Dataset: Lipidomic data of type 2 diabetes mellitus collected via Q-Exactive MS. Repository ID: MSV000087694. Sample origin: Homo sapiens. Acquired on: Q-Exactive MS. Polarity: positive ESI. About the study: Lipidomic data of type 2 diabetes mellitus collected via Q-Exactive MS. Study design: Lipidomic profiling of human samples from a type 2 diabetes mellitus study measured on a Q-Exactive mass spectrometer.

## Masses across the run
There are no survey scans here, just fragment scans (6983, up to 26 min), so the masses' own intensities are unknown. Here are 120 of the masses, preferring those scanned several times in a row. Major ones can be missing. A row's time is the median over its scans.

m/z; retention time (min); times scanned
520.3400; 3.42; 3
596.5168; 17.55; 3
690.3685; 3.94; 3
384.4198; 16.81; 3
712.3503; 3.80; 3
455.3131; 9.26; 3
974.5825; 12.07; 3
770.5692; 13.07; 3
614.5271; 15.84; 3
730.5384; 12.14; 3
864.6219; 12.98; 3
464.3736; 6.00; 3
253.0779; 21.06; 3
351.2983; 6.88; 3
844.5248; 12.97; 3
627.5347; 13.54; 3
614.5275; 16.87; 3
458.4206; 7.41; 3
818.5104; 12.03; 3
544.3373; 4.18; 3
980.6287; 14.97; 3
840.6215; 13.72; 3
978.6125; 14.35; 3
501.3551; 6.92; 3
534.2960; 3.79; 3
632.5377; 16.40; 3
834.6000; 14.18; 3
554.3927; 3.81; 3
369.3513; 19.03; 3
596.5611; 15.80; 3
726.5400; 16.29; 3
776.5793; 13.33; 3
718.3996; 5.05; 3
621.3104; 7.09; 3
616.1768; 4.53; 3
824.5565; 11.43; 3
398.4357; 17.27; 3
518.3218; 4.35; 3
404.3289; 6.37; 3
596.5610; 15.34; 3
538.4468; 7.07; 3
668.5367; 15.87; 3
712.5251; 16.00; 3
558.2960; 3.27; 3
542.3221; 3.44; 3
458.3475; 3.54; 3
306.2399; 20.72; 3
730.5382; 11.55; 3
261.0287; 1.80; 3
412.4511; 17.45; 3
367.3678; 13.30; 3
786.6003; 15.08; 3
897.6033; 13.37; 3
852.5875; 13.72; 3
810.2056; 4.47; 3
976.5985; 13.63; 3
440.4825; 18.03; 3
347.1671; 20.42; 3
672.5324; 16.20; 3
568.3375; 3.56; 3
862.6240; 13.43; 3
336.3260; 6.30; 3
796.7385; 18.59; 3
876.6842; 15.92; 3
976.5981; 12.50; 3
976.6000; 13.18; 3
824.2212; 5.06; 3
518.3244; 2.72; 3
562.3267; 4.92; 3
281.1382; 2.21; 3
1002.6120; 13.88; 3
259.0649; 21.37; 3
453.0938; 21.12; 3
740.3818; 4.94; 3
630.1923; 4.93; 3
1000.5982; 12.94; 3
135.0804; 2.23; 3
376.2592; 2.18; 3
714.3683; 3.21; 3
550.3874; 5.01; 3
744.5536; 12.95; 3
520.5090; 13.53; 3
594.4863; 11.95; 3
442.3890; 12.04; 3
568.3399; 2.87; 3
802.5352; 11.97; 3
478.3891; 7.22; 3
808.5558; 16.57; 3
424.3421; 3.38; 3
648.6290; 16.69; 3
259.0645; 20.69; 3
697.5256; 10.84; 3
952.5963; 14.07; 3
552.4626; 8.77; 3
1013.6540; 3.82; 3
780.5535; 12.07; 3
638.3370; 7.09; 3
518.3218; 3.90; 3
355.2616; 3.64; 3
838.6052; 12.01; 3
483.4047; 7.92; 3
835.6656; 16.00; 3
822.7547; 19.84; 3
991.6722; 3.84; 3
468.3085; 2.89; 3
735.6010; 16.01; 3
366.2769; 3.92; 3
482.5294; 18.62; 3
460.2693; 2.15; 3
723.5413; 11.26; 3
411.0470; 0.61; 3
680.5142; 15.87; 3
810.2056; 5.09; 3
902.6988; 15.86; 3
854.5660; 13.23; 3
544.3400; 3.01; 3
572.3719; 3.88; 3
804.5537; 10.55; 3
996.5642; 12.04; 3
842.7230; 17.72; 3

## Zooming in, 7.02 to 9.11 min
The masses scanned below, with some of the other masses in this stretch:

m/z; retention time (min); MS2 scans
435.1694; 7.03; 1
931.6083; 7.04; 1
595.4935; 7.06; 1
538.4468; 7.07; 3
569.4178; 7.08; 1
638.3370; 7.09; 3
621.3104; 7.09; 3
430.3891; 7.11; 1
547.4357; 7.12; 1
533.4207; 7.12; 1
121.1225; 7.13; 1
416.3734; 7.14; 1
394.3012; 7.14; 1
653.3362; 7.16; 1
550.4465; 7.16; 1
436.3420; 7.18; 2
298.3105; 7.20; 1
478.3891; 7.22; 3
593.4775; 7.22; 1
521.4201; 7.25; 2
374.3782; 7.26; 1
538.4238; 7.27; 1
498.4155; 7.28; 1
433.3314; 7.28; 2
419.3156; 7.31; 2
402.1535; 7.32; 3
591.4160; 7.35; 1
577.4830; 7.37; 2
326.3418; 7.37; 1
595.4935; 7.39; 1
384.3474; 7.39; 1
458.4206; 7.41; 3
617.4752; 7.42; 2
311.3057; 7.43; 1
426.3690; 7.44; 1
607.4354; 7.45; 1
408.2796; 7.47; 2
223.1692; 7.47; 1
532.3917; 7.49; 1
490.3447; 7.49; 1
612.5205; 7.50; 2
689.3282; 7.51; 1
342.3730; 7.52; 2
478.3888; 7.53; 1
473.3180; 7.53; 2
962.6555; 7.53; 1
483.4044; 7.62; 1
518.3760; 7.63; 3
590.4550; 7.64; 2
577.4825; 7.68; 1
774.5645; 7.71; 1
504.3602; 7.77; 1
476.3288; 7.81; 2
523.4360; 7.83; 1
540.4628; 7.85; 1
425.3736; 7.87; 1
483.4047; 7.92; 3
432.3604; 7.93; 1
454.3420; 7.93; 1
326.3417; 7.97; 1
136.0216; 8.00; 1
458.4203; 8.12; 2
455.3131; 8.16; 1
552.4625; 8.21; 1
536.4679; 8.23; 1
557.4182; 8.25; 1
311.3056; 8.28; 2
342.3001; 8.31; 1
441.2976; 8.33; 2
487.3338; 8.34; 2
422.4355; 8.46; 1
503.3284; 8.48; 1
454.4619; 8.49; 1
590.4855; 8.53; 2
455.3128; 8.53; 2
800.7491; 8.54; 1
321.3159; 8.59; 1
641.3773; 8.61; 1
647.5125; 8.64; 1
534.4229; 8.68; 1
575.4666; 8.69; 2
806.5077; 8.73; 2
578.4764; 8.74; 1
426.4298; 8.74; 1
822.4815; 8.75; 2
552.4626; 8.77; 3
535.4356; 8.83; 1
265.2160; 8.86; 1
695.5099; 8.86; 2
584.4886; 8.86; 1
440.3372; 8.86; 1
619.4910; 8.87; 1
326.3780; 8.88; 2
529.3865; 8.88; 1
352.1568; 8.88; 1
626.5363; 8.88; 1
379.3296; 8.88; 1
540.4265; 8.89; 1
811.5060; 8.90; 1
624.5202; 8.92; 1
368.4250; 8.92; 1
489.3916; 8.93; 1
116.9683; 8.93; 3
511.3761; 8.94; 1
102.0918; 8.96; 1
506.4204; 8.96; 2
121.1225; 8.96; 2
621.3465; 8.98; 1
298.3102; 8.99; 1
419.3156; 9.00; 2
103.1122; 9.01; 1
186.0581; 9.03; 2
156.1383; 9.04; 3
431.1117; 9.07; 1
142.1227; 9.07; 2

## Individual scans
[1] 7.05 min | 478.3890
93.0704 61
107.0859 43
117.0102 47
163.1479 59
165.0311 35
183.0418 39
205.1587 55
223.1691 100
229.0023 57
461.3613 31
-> Tentative composition C29H52NO4+. Estimated probability 0.74.
Assigned peaks:
223.1691: C14H23O2+
205.1587: C14H21O+
163.1479: C12H19+
107.0859: C8H11+
93.0704: C7H9+

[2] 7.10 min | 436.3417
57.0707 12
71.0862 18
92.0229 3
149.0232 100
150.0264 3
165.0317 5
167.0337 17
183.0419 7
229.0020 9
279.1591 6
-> Ion C26H46NO4+, likely [M+NH4]+ of C26H42O4; structure open. Estimated probability 0.89. Class: Benzene and substituted derivatives.
Assigned peaks:
279.1591: C16H23O4+
167.0337: C8H7O4+
149.0232: C8H5O3+
71.0862: C5H11+
57.0707: C4H9+
Possible structures for C26H42O4 [M+NH4]+ (probability):
Dinonyl phthalate, CCCCCCCCCOC(=O)c1ccccc1C(=O)OCCCCCCCCC: 11%
Octyl decyl phthalate, CCCCCCCCCCOC(=O)c1ccccc1C(=O)OCCCCCCCC: 5%
1-O-heptyl 2-O-undecyl benzene-1,2-dicarboxylate, CCCCCCCCCCCOC(=O)c1ccccc1C(=O)OCCCCCCC: 4%
bis(2-ethylheptyl) benzene-1,2-dicarboxylate, CCCCCC(CC)COC(=O)c1ccccc1C(=O)OCC(CC)CCCCC: 3%
something else: 77%

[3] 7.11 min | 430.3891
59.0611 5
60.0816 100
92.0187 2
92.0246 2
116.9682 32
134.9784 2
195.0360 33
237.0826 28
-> Tentative composition C25H52NO4+. Estimated probability 0.51.
Assigned peaks:
60.0816: C3H10N+

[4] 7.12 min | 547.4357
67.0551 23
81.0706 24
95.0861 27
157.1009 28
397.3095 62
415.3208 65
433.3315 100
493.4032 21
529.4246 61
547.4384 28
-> Tentative composition C34H59O5+. Estimated probability 0.52.
Assigned peaks:
547.4384: precursor
433.3315: C27H45O4+
415.3208: C27H43O3+
157.1009: C12H13+
95.0861: C7H11+
81.0706: C6H9+
67.0551: C5H7+

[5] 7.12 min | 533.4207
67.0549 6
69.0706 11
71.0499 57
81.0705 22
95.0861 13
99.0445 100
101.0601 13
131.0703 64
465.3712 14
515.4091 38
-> Tentative composition C33H57O5+. Estimated probability 0.70.
Assigned peaks:
131.0703: C6H11O3+
101.0601: C5H9O2+
99.0445: C5H7O2+
95.0861: C7H11+
81.0705: C6H9+
71.0499: C4H7O+
69.0706: C5H9+
67.0549: C5H7+

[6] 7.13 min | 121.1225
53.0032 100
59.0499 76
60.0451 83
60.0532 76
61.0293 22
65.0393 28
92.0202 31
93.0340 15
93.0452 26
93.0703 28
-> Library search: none. No formula scored well.

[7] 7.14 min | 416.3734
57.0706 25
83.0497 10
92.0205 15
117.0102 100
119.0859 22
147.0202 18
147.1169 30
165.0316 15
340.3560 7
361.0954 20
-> Tentative composition C24H50NO4+. A better scan would help confirm this. Some main peaks are unassigned, so the spectrum may be mixed.

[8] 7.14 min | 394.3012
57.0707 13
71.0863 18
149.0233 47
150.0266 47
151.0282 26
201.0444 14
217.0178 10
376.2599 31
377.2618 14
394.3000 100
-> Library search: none. No formula scored well. Small ions: 71.0863 C5H11+.

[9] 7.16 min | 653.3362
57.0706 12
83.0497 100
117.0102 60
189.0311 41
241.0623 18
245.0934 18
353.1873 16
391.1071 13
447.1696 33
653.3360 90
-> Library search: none. No formula scored well. Small ions: 83.0497 C5H7O+.

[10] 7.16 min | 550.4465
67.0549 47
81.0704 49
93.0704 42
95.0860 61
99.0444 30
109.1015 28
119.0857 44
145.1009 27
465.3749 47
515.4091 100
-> Ion C33H60NO5+, likely [M+NH4]+ of C33H56O5; structure open. Estimated probability 0.76.
Assigned peaks:
465.3749: C32H49O2+
145.1009: C11H13+
119.0857: C9H11+
109.1015: C8H13+
99.0444: C5H7O2+
95.0860: C7H11+
93.0704: C7H9+
81.0704: C6H9+
67.0549: C5H7+

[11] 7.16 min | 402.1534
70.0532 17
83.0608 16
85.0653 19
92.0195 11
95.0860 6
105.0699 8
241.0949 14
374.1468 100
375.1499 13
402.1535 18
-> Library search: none. Ranked ion formulas (unconfirmed): C15H22ClN9NaO+ 0.38. Small ions: 105.0699 C8H9+, 95.0860 C7H11+, 85.0653 C5H9O+, 83.0608 C4H7N2+.

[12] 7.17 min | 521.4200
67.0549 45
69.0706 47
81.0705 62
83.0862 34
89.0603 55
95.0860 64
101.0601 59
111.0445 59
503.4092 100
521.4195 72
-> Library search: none. No formula scored well. Small ions: 111.0445 C6H7O2+, 101.0601 C5H9O2+, 95.0860 C7H11+, 89.0603 C4H9O2+, 83.0862 C6H11+, 81.0705 C6H9+, 69.0706 C5H9+, 67.0549 C5H7+. Often a marker: 89.0603 (polyethylene glycol unit); isomers are possible.

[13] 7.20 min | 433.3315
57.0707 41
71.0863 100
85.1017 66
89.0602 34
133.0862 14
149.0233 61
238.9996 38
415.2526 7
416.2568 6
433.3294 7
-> Ion C27H45O4+, likely [M+H]+ of C27H44O4; structure open. Estimated probability 0.87. Class: Benzene and substituted derivatives.
Assigned peaks:
433.3294: precursor
149.0233: C8H5O3+
85.1017: C6H13+
71.0863: C5H11+
57.0707: C4H9+
Possible structures for C27H44O4 [M+H]+ (probability):
CC(C)CCCCCCCOC(=O)c1ccccc1C(=O)OCCCCCCC(C)C: 14%
2-O-decyl 1-O-nonyl benzene-1,2-dicarboxylate, CCCCCCCCCCOC(=O)c1ccccc1C(=O)OCCCCCCCCC: 9%
something else: 77%

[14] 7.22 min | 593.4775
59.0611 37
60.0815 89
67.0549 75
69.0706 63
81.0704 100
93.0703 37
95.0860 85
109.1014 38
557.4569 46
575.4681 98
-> Tentative composition C36H65O6+. Estimated probability 0.76.
Assigned peaks:
575.4681: C36H63O5+ (H2O lost)
557.4569: C36H61O4+ (2 H2O lost)
109.1014: C8H13+
95.0860: C7H11+
93.0703: C7H9+
81.0704: C6H9+
69.0706: C5H9+
67.0549: C5H7+

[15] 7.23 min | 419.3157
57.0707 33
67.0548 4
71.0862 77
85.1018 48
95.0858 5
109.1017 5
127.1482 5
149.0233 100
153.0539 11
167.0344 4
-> Ion C26H43O4+, likely [M+H]+ of C26H42O4; structure open. Estimated probability 0.97. Class: Benzene and substituted derivatives.
Assigned peaks:
167.0344: C8H7O4+
149.0233: C8H5O3+
127.1482: C9H19+
109.1017: C8H13+
95.0858: C7H11+
85.1018: C6H13+
71.0862: C5H11+
67.0548: C5H7+
57.0707: C4H9+

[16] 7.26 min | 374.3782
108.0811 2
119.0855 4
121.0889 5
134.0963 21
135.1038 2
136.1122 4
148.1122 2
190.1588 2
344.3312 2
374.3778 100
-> Composition C26H48N+; not identified further. Estimated probability 1.00.
Assigned peaks:
374.3778: precursor
344.3312: C24H42N+ (C2H6 lost)
190.1588: C13H20N+
148.1122: C10H14N+
136.1122: C9H14N+
134.0963: C9H12N+
121.0889: C8H11N+•
119.0855: C9H11+
108.0811: C7H10N+

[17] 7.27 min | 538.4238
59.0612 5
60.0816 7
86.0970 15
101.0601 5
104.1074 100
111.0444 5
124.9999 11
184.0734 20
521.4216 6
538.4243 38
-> Ion C28H61NO6P+, likely [M+H]+ of C28H60NO6P; structure open. Estimated probability 0.86.
Assigned peaks:
538.4243: precursor
184.0734: C5H15NO4P+
124.9999: C2H6O4P+
111.0444: C6H7O2+
104.1074: C5H14NO+
101.0601: C5H9O2+
86.0970: C5H12N+
60.0816: C3H10N+

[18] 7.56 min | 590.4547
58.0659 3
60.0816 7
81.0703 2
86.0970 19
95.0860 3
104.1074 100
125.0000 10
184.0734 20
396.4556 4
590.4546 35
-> Composition C32H65NO6P+; not identified further. Estimated probability 0.98. Class: Glycerophospholipids.
Assigned peaks:
590.4546: precursor
184.0734: C5H15NO4P+
125.0000: C2H6O4P+
104.1074: C5H14NO+
86.0970: C5H12N+
60.0816: C3H10N+

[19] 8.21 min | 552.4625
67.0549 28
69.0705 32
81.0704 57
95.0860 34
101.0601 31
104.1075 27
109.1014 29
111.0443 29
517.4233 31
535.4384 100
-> Tentative composition C33H62NO5+. Estimated probability 0.53.
Assigned peaks:
535.4384: C33H59O5+ (NH3 lost)
111.0443: C6H7O2+
109.1014: C8H13+
101.0601: C5H9O2+
95.0860: C7H11+
81.0704: C6H9+
69.0705: C5H9+
67.0549: C5H7+

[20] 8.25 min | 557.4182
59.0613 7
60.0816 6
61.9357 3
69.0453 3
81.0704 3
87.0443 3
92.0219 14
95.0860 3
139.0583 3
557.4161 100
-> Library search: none. No formula scored well. Small ions: 95.0860 C7H11+, 87.0443 C4H7O2+, 81.0704 C6H9+, 69.0453 C3H5N2+.

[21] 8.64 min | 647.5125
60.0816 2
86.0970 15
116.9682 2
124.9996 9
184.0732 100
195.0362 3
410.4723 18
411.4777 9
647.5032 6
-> Level 3: SM 30:1;O2 | C35H71N2O6P | [M+H]+.
Assigned peaks:
410.4723: C28H60N+
184.0732: C5H15NO4P+
124.9996: C2H6O4P+
86.0970: C5H12N+

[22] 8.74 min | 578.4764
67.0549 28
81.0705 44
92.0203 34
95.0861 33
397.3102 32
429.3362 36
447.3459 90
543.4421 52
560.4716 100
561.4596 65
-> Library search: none. No formula scored well. Neutral losses: H2O + NH3 to 543.4421. Small ions: 95.0861 C7H11+, 81.0705 C6H9+, 67.0549 C5H7+.

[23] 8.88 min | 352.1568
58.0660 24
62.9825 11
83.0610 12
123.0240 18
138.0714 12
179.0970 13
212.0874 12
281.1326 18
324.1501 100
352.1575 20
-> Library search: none. No formula scored well. Small ions: 83.0610 C4H7N2+.

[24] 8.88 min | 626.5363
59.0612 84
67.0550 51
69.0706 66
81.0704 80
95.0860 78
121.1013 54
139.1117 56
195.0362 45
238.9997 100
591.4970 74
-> Ion C37H72NO6+, likely [M+NH4]+ of C37H68O6; structure open. Estimated probability 0.76.
Assigned peaks:
139.1117: C9H15O+
121.1013: C9H13+
95.0860: C7H11+
81.0704: C6H9+
69.0706: C5H9+
67.0550: C5H7+

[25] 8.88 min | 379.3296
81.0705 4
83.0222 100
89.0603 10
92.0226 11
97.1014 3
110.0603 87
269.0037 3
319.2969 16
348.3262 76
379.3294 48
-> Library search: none. No formula scored well. Small ions: 110.0603 C6H8NO+, 89.0603 C4H9O2+.

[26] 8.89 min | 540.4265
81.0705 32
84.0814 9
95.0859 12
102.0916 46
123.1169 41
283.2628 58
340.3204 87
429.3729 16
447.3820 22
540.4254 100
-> Ion C31H58NO6+, likely [M+H]+ of C31H57NO6; structure open.

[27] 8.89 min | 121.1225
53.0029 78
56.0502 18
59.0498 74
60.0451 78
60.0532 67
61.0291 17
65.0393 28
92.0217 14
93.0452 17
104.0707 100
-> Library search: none. No formula scored well.

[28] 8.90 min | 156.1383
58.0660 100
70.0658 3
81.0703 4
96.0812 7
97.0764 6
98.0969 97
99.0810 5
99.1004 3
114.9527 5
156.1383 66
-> [M+H]+ of C9H17NO; best candidate, uncertain: Triacetonamine, CC1(C)CC(=O)CC(C)(C)N1. Estimated probability 0.66.
Assigned peaks:
156.1383: precursor
99.0810: C6H11O+ (C3H7N lost)
98.0969: C6H12N+ (C3H6O lost)
96.0812: C6H10N+ (C3H8O lost)
81.0703: C6H9+ (C3H9NO lost)
58.0660: C3H8N+ (C6H10O lost)
Possible structures for C9H17NO [M+H]+ (probability):
Triacetonamine, CC1(C)CC(=O)CC(C)(C)N1: 66%
something else: 34%

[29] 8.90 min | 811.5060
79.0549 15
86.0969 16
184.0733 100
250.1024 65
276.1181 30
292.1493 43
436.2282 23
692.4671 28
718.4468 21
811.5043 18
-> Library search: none. No formula scored well. Small ions: 86.0969 C5H12N+, 79.0549 C6H7+.

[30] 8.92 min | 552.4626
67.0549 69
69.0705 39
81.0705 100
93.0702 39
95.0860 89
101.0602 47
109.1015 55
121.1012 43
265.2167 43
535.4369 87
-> Tentative composition C33H62NO5+. Estimated probability 0.53.
Assigned peaks:
535.4369: C33H59O5+ (NH3 lost)
265.2167: C17H29O2+
121.1012: C9H13+
109.1015: C8H13+
101.0602: C5H9O2+
95.0860: C7H11+
93.0702: C7H9+
81.0705: C6H9+
69.0705: C5H9+
67.0549: C5H7+

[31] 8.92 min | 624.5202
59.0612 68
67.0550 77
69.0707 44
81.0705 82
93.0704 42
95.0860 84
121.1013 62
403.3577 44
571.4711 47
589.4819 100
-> Ion C37H70NO6+, likely [M+NH4]+ of C37H66O6; structure open. Estimated probability 0.78.
Assigned peaks:
403.3577: C27H47O2+
121.1013: C9H13+
95.0860: C7H11+
93.0704: C7H9+
81.0705: C6H9+
69.0707: C5H9+
67.0550: C5H7+
Possible structures for C37H66O6 [M+NH4]+ (probability):
Membranacin, CCCCCCCCCCC(O)C1CCC(C2CCC(C(O)CCCCCCCCCCCCC3=CC(C)OC3=O)O2)O1: 5%
muricin I, CCCCCC=CCCC(O)C(O)CCCCC(O)C1CCC(CCCCCCCCCCCCC2=CC(C)OC2=O)O1: 4%
something else: 91%

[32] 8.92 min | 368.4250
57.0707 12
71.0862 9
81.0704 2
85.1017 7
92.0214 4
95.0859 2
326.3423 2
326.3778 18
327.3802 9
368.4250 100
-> Composition C25H54N+; not identified further.

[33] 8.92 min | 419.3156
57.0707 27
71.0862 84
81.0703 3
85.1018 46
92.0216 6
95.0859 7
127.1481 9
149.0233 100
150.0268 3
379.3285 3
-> Ion C26H43O4+, likely [M+H]+ of C26H42O4; structure open. Estimated probability 0.97. Class: Benzene and substituted derivatives.
Assigned peaks:
149.0233: C8H5O3+
127.1481: C9H19+
95.0859: C7H11+
85.1018: C6H13+
71.0862: C5H11+
57.0707: C4H9+

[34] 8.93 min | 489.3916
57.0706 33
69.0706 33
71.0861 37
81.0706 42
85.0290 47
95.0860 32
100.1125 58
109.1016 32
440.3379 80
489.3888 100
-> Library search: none. No formula scored well. Small ions: 109.1016 C8H13+, 100.1125 C6H14N+, 95.0860 C7H11+, 85.0290 C4H5O2+, 81.0706 C6H9+, 71.0861 C5H11+, 69.0706 C5H9+.

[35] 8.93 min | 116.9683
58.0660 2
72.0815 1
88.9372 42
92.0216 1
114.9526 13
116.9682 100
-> Likely inorganic or metal-containing ion. Estimated probability 0.80.

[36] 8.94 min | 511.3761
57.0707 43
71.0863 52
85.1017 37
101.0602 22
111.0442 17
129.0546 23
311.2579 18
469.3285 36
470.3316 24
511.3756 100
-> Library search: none. No formula scored well. Small ions: 129.0546 C6H9O3+, 111.0442 C6H7O2+, 101.0602 C5H9O2+, 85.1017 C6H13+, 71.0863 C5H11+.

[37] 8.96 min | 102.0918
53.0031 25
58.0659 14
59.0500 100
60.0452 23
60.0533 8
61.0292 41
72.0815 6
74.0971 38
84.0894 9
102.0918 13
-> Tentative composition C5H12NO+. Estimated probability 0.90.
Assigned peaks:
102.0918: precursor
74.0971: C4H12N+ (CO lost)
72.0815: C4H10N+ (CH2O lost)
60.0452: C2H6NO+ (C3H6 lost)
59.0500: C3H7O+ (C2H5N lost)
58.0659: C3H8N+ (C2H4O lost)

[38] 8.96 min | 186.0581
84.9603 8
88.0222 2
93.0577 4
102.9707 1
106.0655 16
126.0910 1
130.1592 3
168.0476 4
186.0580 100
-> Tentative composition C8H12NO2S+. Estimated probability 0.62.
Assigned peaks:
186.0580: precursor
168.0476: C8H10NOS+ (H2O lost)
126.0910: C7H12NO+ (COS lost)
106.0655: C7H8N+ (CH4O2S lost)
93.0577: C6H7N+•
88.0222: C3H6NS+ (C5H6O2 lost)

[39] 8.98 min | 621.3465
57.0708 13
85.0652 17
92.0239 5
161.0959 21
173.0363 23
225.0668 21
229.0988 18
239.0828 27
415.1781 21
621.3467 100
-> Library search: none. No formula scored well. Small ions: 85.0652 C5H9O+.

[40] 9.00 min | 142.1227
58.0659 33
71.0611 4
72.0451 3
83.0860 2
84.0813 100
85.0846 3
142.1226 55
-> Ion C8H16NO+, likely [M+H]+ of C8H15NO; structure open. Estimated probability 0.72.
Assigned peaks:
142.1226: precursor
84.0813: C5H10N+ (C3H6O lost)
58.0659: C3H8N+ (C5H8O lost)

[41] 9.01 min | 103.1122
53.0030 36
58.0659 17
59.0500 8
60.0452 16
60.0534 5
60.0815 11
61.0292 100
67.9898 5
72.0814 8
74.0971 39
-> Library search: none. No formula scored well. Small ions: 74.0971 C4H12N+, 72.0814 C4H10N+.

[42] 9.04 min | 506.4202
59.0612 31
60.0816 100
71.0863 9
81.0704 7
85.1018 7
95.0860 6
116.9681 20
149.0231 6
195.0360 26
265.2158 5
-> Tentative composition C31H56NO4+. This spectrum alone may not be enough to confirm it. Estimated probability 0.58.
Assigned peaks:
149.0231: C8H5O3+
95.0860: C7H11+
85.1018: C6H13+
81.0704: C6H9+
71.0863: C5H11+

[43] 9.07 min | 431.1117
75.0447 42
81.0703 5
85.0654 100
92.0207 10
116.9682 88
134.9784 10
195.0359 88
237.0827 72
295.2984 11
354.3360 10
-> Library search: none. No formula scored well. Small ions: 85.0654 C5H9O+, 75.0447 C3H7O2+.

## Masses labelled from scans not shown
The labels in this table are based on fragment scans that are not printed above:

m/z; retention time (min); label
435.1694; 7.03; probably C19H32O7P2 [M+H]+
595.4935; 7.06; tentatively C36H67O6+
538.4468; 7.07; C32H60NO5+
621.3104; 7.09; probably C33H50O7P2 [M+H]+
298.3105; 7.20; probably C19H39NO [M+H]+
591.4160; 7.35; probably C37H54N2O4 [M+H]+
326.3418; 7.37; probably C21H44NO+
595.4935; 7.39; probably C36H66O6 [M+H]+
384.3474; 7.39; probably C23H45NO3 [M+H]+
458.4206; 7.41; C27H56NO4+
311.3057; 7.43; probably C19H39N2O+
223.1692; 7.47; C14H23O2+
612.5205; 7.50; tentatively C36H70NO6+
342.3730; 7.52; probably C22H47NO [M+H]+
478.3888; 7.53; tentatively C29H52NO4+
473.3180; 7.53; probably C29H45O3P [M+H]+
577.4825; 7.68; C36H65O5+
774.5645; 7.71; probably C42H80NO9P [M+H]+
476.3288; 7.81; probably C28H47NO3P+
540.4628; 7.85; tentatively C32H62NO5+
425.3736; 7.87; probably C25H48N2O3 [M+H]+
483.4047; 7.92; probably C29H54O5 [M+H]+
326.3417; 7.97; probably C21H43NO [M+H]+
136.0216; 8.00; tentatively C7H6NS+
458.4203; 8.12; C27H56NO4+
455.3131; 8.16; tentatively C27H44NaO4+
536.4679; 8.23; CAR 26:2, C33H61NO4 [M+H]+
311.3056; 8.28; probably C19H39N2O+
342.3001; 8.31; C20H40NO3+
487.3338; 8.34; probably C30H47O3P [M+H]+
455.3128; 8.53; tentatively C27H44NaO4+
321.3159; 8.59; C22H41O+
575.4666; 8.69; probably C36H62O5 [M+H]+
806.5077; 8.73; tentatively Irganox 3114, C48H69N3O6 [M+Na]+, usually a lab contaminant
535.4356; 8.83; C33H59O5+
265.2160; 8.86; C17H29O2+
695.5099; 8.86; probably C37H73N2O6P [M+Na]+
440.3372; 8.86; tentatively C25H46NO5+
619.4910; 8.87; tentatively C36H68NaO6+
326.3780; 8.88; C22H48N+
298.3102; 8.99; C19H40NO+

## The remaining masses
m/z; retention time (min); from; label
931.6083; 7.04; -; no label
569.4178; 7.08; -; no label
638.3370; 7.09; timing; probably [M+NH4]+ of the molecule that gives 621.3104 (C33H50O7P2)
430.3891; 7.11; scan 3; tentatively C25H52NO4+
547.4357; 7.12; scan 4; tentatively C34H59O5+
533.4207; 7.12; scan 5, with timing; probably [M+H]+ of the molecule that gives 550.4465 (C33H56O5)
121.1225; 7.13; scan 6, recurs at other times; no label (perhaps background, or a peak's tail)
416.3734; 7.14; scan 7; tentatively C24H50NO4+ (the spectrum may be mixed)
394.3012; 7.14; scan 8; no label
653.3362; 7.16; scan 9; no label
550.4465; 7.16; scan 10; probably C33H56O5 [M+NH4]+
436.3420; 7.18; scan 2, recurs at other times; probably C26H42O4 [M+NH4]+ (perhaps background, or a peak's tail)
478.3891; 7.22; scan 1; tentatively C29H52NO4+
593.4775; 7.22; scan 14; tentatively C36H65O6+
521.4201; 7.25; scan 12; no label
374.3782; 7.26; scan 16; C26H48N+
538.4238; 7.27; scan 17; probably C28H60NO6P [M+H]+
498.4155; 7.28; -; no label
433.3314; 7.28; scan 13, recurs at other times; probably C27H44O4 [M+H]+ (perhaps background, or a peak's tail)
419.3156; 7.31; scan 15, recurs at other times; probably C26H42O4 [M+H]+ (perhaps background, or a peak's tail)
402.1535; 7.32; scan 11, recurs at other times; no label (perhaps background, or a peak's tail)
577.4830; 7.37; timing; probably [M+H-H2O]+ of the molecule that gives 595.4935 (C36H66O6)
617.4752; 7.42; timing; probably [M+Na]+ of the molecule that gives 595.4935 (C36H66O6)
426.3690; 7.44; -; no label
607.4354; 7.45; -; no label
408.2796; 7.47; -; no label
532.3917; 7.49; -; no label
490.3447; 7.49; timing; probably [M+NH4]+ of the molecule that gives 473.3180 (C29H45O3P)
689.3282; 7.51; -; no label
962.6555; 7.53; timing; probably [2M+NH4]+ of the molecule that gives 473.3180 (C29H45O3P)
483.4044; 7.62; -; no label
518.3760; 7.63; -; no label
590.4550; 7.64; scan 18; C32H65NO6P+
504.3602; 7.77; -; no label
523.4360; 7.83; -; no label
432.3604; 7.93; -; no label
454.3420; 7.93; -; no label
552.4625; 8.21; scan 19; tentatively C33H62NO5+
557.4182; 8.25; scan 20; no label
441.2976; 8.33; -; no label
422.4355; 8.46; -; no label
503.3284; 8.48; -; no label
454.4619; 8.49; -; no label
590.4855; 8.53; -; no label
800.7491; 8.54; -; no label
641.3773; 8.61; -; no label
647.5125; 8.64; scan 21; SM 30:1;O2, C35H71N2O6P [M+H]+
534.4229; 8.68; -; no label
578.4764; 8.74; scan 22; no label
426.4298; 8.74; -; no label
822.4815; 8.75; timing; probably [M+K]+ of the molecule that gives 806.5077 (tentatively Irganox 3114), usually a lab contaminant
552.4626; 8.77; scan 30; tentatively C33H62NO5+
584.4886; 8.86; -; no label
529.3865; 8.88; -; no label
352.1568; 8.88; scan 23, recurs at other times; no label (perhaps background, or a peak's tail)
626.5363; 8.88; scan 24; probably C37H68O6 [M+NH4]+
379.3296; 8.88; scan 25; no label
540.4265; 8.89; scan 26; probably C31H57NO6 [M+H]+
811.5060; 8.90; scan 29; no label
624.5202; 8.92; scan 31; probably C37H66O6 [M+NH4]+
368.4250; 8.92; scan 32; probably C25H54N+
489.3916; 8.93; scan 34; no label
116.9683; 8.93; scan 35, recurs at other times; probably an inorganic or metal-containing ion (perhaps background, or a peak's tail)
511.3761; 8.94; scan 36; no label
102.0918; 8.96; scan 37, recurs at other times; tentatively C5H12NO+ (perhaps background, or a peak's tail)
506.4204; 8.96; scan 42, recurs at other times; tentatively C31H56NO4+ (perhaps background, or a peak's tail)
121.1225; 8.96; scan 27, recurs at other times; no label (perhaps background, or a peak's tail)
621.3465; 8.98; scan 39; no label
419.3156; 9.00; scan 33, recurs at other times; probably C26H42O4 [M+H]+ (perhaps background, or a peak's tail)
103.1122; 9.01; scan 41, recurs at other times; no label (perhaps background, or a peak's tail)
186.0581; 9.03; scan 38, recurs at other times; tentatively C8H12NO2S+ (perhaps background, or a peak's tail)
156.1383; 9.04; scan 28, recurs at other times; tentatively Triacetonamine, C9H17NO [M+H]+, usually a lab contaminant (perhaps background, or a peak's tail)
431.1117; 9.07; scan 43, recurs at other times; no label (perhaps background, or a peak's tail)
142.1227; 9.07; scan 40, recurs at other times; probably C8H15NO [M+H]+ (perhaps background, or a peak's tail)

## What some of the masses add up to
- At 7.09 min, 2 masses probably come from one molecule, C33H50O7P2: 621.3104 [M+H]+ and 638.3370 [M+NH4]+.
- At 7.16 min, 2 masses probably come from one molecule, C33H56O5: 550.4465 [M+NH4]+ and 533.4207 [M+H]+.
- At 7.39 min, 3 masses probably come from one molecule, C36H66O6: 595.4935 [M+H]+, 617.4752 [M+Na]+ and 577.4830 [M+H-H2O]+.
- At 7.53 min, 3 masses probably come from one molecule, C29H45O3P: 473.3180 [M+H]+, 490.3447 [M+NH4]+ and 962.6555 [2M+NH4]+.
- At 8.73 min, 2 masses probably come from one molecule, tentatively Irganox 3114 (C48H69N3O6), usually a lab contaminant: 806.5077 [M+Na]+ and 822.4815 [M+K]+.